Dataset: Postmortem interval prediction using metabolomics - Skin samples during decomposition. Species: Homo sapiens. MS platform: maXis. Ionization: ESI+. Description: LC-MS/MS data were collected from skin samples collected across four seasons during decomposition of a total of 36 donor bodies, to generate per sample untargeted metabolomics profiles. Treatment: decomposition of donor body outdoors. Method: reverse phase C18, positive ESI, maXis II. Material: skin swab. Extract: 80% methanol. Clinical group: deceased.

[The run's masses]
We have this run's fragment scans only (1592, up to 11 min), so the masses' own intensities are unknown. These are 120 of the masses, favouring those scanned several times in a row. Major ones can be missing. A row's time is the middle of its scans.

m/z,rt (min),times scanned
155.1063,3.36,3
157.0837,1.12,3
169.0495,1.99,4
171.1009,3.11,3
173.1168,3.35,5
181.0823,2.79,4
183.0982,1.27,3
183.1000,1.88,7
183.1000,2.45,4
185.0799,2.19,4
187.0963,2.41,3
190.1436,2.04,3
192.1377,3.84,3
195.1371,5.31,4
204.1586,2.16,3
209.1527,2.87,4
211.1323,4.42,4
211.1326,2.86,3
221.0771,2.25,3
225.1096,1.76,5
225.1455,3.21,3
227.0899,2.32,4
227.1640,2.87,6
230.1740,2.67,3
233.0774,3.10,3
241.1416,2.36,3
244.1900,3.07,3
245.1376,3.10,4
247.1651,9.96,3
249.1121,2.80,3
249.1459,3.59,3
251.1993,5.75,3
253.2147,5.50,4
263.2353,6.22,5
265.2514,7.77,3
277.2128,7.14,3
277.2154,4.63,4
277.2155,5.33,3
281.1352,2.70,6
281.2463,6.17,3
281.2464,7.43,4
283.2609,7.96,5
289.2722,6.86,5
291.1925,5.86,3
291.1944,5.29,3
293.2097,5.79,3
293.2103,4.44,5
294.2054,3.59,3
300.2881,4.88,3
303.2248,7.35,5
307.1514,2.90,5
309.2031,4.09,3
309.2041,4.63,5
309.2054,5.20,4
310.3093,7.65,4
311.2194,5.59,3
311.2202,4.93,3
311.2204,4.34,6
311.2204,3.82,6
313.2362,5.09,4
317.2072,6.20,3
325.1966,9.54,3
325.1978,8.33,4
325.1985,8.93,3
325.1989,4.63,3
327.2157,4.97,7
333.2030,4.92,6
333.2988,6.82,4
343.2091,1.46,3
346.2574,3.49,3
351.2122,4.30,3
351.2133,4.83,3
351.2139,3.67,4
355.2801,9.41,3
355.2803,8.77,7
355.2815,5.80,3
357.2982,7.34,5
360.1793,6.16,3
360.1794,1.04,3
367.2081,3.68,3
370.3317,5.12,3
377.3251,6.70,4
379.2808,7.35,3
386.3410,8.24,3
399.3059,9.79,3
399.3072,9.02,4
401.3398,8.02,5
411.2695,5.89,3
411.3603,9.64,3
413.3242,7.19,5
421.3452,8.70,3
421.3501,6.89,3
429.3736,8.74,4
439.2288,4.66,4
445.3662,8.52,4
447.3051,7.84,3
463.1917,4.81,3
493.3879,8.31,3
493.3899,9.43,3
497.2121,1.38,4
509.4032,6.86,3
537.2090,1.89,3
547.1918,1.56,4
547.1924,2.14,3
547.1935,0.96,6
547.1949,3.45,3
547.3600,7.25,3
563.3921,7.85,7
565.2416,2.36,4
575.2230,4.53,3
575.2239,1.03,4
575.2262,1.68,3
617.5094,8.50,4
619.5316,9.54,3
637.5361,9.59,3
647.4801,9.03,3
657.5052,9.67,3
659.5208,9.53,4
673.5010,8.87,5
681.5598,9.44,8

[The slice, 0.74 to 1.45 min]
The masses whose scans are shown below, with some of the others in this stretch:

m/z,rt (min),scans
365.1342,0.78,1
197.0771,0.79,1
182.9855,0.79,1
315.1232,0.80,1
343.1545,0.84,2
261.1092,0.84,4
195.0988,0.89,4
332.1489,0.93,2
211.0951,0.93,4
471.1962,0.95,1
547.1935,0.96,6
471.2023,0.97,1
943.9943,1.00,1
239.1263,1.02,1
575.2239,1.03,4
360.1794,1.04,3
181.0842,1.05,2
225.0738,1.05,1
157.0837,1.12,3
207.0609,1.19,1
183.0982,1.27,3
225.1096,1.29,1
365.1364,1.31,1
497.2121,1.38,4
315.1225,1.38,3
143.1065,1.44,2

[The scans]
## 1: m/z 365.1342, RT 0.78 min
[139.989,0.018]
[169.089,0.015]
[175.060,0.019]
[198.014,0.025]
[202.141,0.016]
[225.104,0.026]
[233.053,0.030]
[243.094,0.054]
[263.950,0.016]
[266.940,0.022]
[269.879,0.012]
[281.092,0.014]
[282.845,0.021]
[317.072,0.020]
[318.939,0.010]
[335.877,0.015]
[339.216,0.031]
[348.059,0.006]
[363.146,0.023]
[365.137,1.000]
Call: Composition C20H22NaO5+; not identified further. Another ion of the same compound would help confirm this.

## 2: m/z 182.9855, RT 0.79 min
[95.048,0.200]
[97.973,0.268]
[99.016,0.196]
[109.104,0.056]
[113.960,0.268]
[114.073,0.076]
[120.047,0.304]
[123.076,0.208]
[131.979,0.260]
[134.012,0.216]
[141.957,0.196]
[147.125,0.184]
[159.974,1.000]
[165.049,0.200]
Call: Ion formula probably C9H4NaOS+. This scan alone may not settle the call. Some main peaks are unassigned, so the spectrum may be mixed.

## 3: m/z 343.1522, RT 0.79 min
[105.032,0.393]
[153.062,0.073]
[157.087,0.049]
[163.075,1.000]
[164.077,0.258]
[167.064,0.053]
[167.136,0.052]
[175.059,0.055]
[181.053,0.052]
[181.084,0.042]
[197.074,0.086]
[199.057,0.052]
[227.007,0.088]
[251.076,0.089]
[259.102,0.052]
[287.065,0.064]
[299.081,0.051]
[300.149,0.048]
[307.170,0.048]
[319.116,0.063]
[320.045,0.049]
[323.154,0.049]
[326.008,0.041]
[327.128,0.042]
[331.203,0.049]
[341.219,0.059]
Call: Fragment formulas: 175.059 C7H11O5+, 163.075 C10H11O2+, 157.087 C8H13O3+, 105.032 C7H5O+. Tentatively Di(propylene glycol) dibenzoate, CC(COCC(C)OC(=O)c1ccccc1)OC(=O)c1ccccc1 (C20H22O5, [M+H]+). Class: Benzene and substituted derivatives.
Candidates for C20H22O5 [M+H]+, with the chance of each:
Di(propylene glycol) dibenzoate, CC(COCC(C)OC(=O)c1ccccc1)OC(=O)c1ccccc1: 0.54
2-(2-benzoyloxypropoxy)propyl benzoate, CC(COC(=O)c1ccccc1)OCC(C)OC(=O)c1ccccc1: 0.10
3-(3-benzoyloxypropoxy)propyl benzoate, O=C(OCCCOCCCOC(=O)c1ccccc1)c1ccccc1: 0.07
not listed: 0.29

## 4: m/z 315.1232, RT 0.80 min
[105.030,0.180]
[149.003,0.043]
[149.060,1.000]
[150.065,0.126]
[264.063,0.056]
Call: Likely Diethylene glycol dibenzoate, O=C(OCCOCCOC(=O)c1ccccc1)c1ccccc1 (C18H18O5, [M+H]+). This scan alone may not settle the call.
Candidates for C18H18O5 [M+H]+, with the chance of each:
Diethylene glycol dibenzoate, O=C(OCCOCCOC(=O)c1ccccc1)c1ccccc1: 0.87
not listed: 0.13

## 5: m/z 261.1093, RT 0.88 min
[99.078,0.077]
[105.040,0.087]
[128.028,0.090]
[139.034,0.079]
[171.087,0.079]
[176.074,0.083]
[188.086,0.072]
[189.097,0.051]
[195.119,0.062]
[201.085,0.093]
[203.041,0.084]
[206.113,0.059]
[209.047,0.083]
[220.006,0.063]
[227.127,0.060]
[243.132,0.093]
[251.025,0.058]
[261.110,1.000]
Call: Ion formula probably C15H17O4+. This scan alone may not settle the call.

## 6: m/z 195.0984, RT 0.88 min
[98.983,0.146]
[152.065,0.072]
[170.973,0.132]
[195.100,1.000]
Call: Composition C9H16NaO3+; not identified further. Another ion of the same compound would help confirm this.

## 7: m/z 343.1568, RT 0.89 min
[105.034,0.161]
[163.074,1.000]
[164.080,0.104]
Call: Likely Di(propylene glycol) dibenzoate, CC(COCC(C)OC(=O)c1ccccc1)OC(=O)c1ccccc1 (C20H22O5, [M+H]+). This scan alone may not settle the call.
Candidates for C20H22O5 [M+H]+, with the chance of each:
Di(propylene glycol) dibenzoate, CC(COCC(C)OC(=O)c1ccccc1)OC(=O)c1ccccc1: 0.78
2-(2-benzoyloxypropoxy)propyl benzoate, CC(COC(=O)c1ccccc1)OCC(C)OC(=O)c1ccccc1: 0.04
not listed: 0.18

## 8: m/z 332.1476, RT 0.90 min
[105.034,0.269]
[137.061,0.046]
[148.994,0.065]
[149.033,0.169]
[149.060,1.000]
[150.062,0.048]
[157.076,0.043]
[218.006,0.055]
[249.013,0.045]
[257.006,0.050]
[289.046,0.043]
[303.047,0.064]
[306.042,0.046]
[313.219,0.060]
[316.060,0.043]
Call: Composition C18H22NO5+; not identified further. This scan alone may not settle the call.

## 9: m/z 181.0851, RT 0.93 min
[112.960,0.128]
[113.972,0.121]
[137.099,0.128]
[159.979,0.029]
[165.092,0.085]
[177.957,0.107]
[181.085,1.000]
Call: Ion formula probably C10H13O3+. This scan alone may not settle the call.

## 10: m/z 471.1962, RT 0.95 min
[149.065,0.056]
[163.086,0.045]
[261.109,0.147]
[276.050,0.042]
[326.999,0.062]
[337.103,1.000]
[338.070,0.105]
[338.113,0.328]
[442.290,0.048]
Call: Likely formula C24H32O8 ([M+Na]+, ion C24H32NaO8+). This scan alone may not settle the call.

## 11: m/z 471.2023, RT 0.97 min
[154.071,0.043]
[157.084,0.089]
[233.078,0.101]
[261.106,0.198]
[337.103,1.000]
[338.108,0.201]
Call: Ion formula probably C24H32NaO8+. This scan alone may not settle the call.

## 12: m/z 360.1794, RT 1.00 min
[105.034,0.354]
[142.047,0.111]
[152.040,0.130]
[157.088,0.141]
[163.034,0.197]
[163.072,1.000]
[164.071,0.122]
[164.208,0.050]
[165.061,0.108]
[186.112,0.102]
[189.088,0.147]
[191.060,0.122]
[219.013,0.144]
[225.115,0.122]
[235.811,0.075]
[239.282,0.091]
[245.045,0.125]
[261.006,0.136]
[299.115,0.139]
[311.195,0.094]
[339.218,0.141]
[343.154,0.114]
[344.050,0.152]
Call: Losses from the precursor: NH3 to 343.154. Ion formula probably C20H26NO5+. This scan alone may not settle the call. Some main peaks are unassigned, so the spectrum may be mixed.

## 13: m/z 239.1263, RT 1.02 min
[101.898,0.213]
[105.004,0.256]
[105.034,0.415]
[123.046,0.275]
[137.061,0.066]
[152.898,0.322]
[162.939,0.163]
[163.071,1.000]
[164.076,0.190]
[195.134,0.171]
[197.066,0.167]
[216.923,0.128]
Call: Composition C13H19O4+; not identified further. This scan alone may not settle the call. Some main peaks are unassigned, so the spectrum may be mixed.

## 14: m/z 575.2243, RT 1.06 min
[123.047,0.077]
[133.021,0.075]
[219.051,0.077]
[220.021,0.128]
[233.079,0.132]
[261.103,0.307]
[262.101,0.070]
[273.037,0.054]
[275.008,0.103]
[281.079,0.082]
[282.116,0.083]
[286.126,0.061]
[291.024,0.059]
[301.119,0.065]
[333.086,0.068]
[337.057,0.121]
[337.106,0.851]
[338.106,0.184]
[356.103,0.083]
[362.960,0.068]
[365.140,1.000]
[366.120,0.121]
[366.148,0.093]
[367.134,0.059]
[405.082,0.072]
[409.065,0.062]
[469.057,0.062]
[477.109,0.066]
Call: Likely formula C31H36O9 ([M+Na]+, ion C31H36NaO9+). This scan alone may not settle the call.

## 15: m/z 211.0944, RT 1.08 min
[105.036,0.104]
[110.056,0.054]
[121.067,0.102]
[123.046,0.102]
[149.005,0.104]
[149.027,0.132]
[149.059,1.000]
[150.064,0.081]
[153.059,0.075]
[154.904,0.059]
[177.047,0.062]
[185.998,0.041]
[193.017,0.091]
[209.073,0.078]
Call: Likely 2-(2-Hydroxyethoxy)ethyl benzoate, O=C(OCCOCCO)c1ccccc1 (C11H14O4, [M+H]+). This scan alone may not settle the call.
Candidates for C11H14O4 [M+H]+, with the chance of each:
2-(2-Hydroxyethoxy)ethyl benzoate, O=C(OCCOCCO)c1ccccc1: 0.72
not listed: 0.28

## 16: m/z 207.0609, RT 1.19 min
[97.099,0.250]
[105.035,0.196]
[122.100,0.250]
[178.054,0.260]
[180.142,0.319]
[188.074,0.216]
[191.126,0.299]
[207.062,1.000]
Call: Ion formula probably C9H12NaO4+. This scan alone may not settle the call. Some main peaks are unassigned, so the spectrum may be mixed.

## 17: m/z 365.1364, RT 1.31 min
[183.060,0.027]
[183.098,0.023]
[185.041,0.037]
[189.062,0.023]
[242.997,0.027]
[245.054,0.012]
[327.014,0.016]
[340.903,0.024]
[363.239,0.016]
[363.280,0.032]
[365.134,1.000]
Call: Ion formula probably C20H22NaO5+. This scan alone may not settle the call.

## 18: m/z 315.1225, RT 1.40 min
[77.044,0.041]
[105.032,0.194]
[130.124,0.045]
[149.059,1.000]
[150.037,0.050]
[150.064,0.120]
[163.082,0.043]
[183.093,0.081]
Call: Tentatively Diethylene glycol dibenzoate, O=C(OCCOCCOC(=O)c1ccccc1)c1ccccc1 (C18H18O5, [M+H]+). This scan alone may not settle the call.
Candidates for C18H18O5 [M+H]+, with the chance of each:
Diethylene glycol dibenzoate, O=C(OCCOCCOC(=O)c1ccccc1)c1ccccc1: 0.63
not listed: 0.37

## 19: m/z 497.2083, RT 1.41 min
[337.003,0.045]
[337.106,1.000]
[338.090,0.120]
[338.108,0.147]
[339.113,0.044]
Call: Ranked ion formulas (unconfirmed): C27H33N2O5S+ 0.12. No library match.

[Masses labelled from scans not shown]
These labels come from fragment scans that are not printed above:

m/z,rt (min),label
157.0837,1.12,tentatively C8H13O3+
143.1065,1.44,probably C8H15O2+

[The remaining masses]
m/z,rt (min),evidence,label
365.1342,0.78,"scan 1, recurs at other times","probably C20H22NaO5+ (perhaps background, or a peak's tail)"
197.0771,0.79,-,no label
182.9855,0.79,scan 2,tentatively C9H4NaOS+ (the spectrum may be mixed)
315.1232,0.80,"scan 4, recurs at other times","likely Diethylene glycol dibenzoate, C18H18O5 [M+H]+, usually a lab contaminant (perhaps background, or a peak's tail)"
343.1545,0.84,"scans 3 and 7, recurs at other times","likely Di(propylene glycol) dibenzoate, C20H22O5 [M+H]+, usually a lab contaminant (perhaps background, or a peak's tail)"
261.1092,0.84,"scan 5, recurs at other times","tentatively C15H17O4+ (perhaps background, or a peak's tail)"
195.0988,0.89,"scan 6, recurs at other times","probably C9H16NaO3+ (perhaps background, or a peak's tail)"
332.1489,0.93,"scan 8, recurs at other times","probably C18H22NO5+ (perhaps background, or a peak's tail)"
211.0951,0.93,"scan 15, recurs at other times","likely 2-(2-Hydroxyethoxy)ethyl benzoate, C11H14O4 [M+H]+, usually a lab contaminant (perhaps background, or a peak's tail)"
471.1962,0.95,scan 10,probably C24H32O8 [M+Na]+
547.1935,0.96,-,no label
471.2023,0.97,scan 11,tentatively C24H32NaO8+
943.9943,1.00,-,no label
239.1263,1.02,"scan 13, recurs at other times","probably C13H19O4+ (the spectrum may be mixed) (perhaps background, or a peak's tail)"
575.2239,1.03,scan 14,probably C31H36O9 [M+Na]+
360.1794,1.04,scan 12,tentatively C20H26NO5+ (the spectrum may be mixed)
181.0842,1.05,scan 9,tentatively C10H13O3+
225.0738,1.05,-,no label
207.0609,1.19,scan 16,tentatively C9H12NaO4+ (the spectrum may be mixed)
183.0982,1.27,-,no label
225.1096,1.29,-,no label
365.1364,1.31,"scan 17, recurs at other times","tentatively C20H22NaO5+ (perhaps background, or a peak's tail)"
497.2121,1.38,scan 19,no label
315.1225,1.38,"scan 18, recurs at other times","tentatively Diethylene glycol dibenzoate, C18H18O5 [M+H]+, usually a lab contaminant (perhaps background, or a peak's tail)"